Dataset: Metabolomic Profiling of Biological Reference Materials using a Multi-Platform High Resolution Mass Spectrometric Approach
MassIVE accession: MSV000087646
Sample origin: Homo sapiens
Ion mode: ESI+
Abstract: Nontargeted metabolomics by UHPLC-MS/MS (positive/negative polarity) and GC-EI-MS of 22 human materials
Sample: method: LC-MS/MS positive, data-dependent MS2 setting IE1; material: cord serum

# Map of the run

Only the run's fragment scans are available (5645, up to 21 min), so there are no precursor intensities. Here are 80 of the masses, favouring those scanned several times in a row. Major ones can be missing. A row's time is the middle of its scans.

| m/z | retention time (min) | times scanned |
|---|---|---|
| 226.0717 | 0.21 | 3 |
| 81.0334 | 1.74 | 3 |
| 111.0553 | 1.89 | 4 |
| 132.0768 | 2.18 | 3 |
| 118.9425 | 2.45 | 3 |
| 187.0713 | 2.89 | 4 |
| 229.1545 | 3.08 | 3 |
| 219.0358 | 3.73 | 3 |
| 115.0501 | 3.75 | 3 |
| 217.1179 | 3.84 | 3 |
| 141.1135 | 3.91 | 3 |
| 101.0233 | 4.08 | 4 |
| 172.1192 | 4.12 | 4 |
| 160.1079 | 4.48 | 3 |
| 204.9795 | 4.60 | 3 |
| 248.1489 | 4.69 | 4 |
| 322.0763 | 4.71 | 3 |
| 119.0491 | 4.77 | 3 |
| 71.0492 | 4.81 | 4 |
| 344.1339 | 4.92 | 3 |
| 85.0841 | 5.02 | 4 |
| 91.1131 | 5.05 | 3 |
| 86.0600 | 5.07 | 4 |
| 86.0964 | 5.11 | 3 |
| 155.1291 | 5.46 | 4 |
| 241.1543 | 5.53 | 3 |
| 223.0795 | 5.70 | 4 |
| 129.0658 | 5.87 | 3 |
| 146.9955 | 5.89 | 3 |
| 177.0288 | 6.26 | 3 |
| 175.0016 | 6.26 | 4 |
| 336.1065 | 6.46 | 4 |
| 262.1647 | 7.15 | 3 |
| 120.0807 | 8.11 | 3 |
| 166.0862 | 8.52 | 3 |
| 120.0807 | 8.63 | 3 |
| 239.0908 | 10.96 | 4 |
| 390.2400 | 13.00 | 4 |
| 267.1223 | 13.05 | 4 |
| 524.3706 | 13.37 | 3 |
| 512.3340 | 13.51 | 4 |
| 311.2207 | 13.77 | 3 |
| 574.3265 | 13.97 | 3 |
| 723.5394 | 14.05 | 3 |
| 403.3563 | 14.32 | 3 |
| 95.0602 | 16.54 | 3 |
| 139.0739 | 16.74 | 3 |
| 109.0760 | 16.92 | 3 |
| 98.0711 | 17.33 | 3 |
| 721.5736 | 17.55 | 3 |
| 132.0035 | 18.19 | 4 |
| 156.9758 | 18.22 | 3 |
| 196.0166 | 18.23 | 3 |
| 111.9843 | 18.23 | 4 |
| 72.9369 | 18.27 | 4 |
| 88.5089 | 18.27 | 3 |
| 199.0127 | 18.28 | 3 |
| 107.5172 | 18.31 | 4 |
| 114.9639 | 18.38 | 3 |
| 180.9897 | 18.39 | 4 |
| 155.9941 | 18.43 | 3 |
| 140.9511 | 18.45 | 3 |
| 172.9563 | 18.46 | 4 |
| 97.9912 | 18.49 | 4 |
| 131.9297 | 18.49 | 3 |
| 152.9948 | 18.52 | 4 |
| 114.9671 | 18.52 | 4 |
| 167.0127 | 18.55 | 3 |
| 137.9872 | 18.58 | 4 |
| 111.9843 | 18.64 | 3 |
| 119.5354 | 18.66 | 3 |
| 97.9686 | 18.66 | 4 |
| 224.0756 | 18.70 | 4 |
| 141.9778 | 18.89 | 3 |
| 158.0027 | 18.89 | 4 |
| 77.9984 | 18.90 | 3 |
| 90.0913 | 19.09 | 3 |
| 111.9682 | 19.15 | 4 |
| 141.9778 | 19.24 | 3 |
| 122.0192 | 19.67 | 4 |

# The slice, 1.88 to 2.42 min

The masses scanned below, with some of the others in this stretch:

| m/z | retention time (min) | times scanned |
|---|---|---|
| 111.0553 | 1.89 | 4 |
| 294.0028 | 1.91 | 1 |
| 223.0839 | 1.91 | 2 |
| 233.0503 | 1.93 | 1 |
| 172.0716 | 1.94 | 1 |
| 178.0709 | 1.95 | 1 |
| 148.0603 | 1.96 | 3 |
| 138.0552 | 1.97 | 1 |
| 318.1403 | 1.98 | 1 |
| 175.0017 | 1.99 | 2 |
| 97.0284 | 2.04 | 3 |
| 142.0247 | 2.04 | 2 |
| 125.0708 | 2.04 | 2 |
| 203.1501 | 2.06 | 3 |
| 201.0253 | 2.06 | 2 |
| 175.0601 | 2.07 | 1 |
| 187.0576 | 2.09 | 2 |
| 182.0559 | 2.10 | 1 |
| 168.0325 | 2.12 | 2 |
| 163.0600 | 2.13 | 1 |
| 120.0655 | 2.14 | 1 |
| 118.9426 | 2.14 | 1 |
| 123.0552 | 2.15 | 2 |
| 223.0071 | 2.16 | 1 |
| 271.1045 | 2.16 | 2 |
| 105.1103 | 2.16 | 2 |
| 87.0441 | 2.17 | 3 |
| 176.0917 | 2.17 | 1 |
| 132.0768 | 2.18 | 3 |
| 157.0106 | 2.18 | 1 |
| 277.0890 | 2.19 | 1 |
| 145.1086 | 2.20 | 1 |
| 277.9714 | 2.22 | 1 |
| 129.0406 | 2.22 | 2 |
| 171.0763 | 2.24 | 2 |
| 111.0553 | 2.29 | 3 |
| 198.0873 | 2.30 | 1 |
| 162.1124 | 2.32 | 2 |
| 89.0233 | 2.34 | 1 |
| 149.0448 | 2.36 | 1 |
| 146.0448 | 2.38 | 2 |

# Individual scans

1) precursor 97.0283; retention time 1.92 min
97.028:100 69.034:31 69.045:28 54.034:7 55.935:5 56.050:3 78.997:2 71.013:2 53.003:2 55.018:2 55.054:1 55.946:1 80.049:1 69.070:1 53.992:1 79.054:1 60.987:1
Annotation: Ion C5H5O2+, likely [M+H]+ of C5H4O2; structure open.

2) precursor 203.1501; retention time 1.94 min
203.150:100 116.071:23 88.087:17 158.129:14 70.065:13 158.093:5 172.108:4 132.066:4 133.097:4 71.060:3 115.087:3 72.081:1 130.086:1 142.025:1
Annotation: Tentatively Symmetric dimethylarginine, CN=C(NC)NCCCC(N)C(=O)O (C8H18N4O2, [M+H]+). Confidence 0.53. Likely class: Carboxylic acids and derivatives.
Annotated peaks:
- 70.065 C4H8N+
- 71.060 C3H7N2+
- 72.081 C4H10N+
- 88.087 C3H10N3+
- 115.087 C5H11N2O+
- 116.071 C5H10NO2+
- 133.097 C5H13N2O2+
- 158.093 C6H12N3O2+
- 158.129 C7H16N3O+
- 172.108 C7H14N3O2+
- 203.150 precursor
Candidates for C8H18N4O2 [M+H]+, with the chance of each:
- Symmetric dimethylarginine, CN=C(NC)NCCCC(N)C(=O)O, p=53%
- N,N-dimethylarginine, [H]N=C(NCCCC(N)C(=O)O)N(C)C, p=12%
- not listed, p=35%

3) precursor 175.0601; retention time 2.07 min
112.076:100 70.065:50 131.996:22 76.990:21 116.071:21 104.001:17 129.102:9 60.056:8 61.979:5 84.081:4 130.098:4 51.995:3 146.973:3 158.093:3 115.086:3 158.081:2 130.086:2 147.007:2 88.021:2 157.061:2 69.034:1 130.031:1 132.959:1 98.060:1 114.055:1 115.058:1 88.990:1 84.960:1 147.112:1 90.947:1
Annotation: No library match. No formula scored well. Small ions: 112.076 C6H10NO+, 70.065 C4H8N+.

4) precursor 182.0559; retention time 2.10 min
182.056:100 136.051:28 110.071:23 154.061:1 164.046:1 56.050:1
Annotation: Ion formula C7H8N3O3+; adduct and structure open. Confidence 0.99.
Annotated peaks:
- 110.071 C5H8N3+
- 136.051 C6H6N3O+
- 154.061 C6H8N3O2+
- 164.046 C7H6N3O2+
- 182.056 precursor
Candidates for C7H7N3O3 [M+H]+, with the chance of each:
- O=C(O)C1Cc2cncn2C(=O)N1, p=12%
- 4-(1H-imidazol-5-ylmethyl)-1,3-oxazolidine-2,5-dione, O=C1NC(Cc2cnc[nH]2)C(=O)O1, p=5%
- not listed, p=83%

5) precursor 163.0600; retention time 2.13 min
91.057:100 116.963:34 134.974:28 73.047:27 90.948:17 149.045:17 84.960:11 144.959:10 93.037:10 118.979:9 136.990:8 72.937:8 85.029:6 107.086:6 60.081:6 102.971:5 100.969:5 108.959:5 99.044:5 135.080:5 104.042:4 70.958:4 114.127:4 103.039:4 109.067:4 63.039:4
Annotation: Tentative composition C6H11O5+. Much of the strong signal is not assigned to this ion.

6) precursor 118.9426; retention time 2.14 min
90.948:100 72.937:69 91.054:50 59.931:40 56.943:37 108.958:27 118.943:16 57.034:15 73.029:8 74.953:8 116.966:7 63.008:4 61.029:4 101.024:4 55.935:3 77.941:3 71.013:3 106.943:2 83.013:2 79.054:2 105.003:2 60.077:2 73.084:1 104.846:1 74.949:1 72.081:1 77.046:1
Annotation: Reads as inorganic or metal-containing ion. Confidence 0.80.

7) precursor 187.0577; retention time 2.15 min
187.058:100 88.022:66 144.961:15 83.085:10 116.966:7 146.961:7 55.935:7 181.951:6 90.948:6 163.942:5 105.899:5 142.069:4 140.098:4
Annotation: Tentative composition C6H12NaO5+. The call may need more than this one scan.

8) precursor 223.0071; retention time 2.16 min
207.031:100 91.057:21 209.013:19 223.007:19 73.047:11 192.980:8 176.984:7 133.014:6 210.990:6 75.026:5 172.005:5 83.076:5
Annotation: Reads as siloxane background ion. Confidence 0.95.

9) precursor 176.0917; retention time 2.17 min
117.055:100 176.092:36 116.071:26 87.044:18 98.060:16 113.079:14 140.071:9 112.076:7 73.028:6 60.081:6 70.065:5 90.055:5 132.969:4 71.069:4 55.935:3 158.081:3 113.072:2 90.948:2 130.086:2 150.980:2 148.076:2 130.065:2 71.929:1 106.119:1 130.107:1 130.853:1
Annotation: Ion C7H14NO4+, likely [M+H]+ of C7H13NO4; structure open. Confidence 0.97. Likely class: Carboxylic acids and derivatives.
Annotated peaks:
- 60.081 C3H10N+
- 70.065 C4H8N+
- 73.028 C3H5O2+
- 87.044 C4H7O2+
- 90.055 C3H8NO2+
- 98.060 C5H8NO+
- 112.076 C6H10NO+
- 116.071 C5H10NO2+
- 117.055 C5H9O3+
- 140.071 C7H10NO2+
- 176.092 precursor
Candidates for C7H13NO4 [M+H]+, with the chance of each:
- Spermidic acid, O=C(O)CCCNCCC(=O)O, p=27%
- CC(CC(=O)O)NC(C)C(=O)O, p=11%
- not listed, p=62%

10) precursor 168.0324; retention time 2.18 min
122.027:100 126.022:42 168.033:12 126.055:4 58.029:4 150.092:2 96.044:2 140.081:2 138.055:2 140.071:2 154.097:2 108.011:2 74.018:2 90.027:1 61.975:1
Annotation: Ion C4H10NO4S+, likely [M+H]+ of C4H9NO4S; structure open. Confidence 0.88.
Annotated peaks:
- 58.029 C2H4NO+
- 122.027 C3H8NO2S+
- 126.022 C2H8NO3S+
- 168.033 precursor

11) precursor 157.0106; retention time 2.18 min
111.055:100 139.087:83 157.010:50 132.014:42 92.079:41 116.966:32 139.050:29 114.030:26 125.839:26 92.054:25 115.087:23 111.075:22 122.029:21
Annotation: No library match. No formula scored well.

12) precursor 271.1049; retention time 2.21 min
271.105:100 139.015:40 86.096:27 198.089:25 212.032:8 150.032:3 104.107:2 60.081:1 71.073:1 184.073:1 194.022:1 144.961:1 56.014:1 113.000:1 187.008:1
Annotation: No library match. Candidate ion formulas, none certain: C8H20N2O6P+, score 0.25; C13H16N2NaO3+, score 0.09. Mass differences fit C3H9N to 212.032. Small ions: 86.096 C5H12N+.

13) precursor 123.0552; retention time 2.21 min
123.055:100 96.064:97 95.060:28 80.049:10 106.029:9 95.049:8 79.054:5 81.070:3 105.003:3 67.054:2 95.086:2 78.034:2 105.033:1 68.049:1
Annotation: Ion formula C6H7N2O+; adduct and structure open. A better scan would help confirm this.

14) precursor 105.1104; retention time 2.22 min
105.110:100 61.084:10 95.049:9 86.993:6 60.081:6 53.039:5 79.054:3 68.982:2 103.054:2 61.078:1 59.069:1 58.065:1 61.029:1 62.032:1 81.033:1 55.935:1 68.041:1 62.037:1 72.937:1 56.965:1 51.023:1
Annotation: Tentative composition C5H14NO+. What was isolated is the M+1 isotope of that ion.

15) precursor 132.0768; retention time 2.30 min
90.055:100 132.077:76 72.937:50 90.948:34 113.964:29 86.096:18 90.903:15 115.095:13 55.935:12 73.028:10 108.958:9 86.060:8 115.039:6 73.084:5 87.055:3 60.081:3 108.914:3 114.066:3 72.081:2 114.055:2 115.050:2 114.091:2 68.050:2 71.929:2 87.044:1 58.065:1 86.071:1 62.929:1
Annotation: Likely Creatine, CN(CC(=O)O)C(=N)N (C4H9N3O2, [M+H]+).

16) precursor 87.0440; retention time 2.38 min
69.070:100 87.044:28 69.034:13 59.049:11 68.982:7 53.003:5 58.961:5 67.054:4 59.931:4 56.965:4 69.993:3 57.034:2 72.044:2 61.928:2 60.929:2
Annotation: Ion formula C4H7O2+; adduct and structure open. A better scan would help confirm this.

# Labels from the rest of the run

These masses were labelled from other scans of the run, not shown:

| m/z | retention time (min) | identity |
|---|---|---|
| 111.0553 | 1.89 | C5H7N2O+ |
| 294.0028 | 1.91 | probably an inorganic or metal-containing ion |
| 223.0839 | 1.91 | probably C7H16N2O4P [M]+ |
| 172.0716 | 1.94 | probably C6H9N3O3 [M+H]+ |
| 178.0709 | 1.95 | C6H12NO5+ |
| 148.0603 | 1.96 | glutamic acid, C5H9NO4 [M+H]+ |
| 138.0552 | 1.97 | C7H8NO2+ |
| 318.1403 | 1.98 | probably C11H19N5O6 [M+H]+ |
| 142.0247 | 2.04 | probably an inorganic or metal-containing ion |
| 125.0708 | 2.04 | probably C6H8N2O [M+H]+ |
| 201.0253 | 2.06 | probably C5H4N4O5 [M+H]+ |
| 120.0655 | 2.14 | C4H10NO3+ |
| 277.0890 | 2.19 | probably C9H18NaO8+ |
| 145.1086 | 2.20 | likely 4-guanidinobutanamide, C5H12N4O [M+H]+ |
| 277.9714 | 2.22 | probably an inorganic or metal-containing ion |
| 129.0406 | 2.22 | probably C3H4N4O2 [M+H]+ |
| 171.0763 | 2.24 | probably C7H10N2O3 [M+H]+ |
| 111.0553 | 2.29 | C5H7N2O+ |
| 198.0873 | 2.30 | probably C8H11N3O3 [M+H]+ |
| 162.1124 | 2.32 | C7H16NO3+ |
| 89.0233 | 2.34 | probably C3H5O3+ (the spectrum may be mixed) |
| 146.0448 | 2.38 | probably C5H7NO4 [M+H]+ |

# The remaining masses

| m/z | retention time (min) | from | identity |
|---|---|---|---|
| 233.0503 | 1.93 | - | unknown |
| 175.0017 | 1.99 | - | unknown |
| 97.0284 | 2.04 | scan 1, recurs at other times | probably C5H4O2 [M+H]+ (perhaps background, or a peak's tail) |
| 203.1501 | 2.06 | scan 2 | tentatively Symmetric dimethylarginine, C8H18N4O2 [M+H]+ |
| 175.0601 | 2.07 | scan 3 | unknown |
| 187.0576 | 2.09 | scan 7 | tentatively C6H12NaO5+ |
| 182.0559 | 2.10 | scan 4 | C7H8N3O3+ |
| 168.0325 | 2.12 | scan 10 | probably C4H9NO4S [M+H]+ |
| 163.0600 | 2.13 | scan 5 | tentatively C6H11O5+ (the spectrum may be mixed) |
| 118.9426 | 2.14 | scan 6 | probably an inorganic or metal-containing ion |
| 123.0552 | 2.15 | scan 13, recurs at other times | probably C6H7N2O+ (perhaps background, or a peak's tail) |
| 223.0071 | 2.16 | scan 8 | probably a siloxane background ion |
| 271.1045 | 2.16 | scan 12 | unknown |
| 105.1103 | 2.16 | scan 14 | perhaps an isotope peak of C5H14NO+ |
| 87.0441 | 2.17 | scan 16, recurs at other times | probably C4H7O2+ (perhaps background, or a peak's tail) |
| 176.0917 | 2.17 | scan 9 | probably C7H13NO4 [M+H]+ |
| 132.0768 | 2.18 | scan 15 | likely Creatine, C4H9N3O2 [M+H]+ |
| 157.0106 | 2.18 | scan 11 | unknown |
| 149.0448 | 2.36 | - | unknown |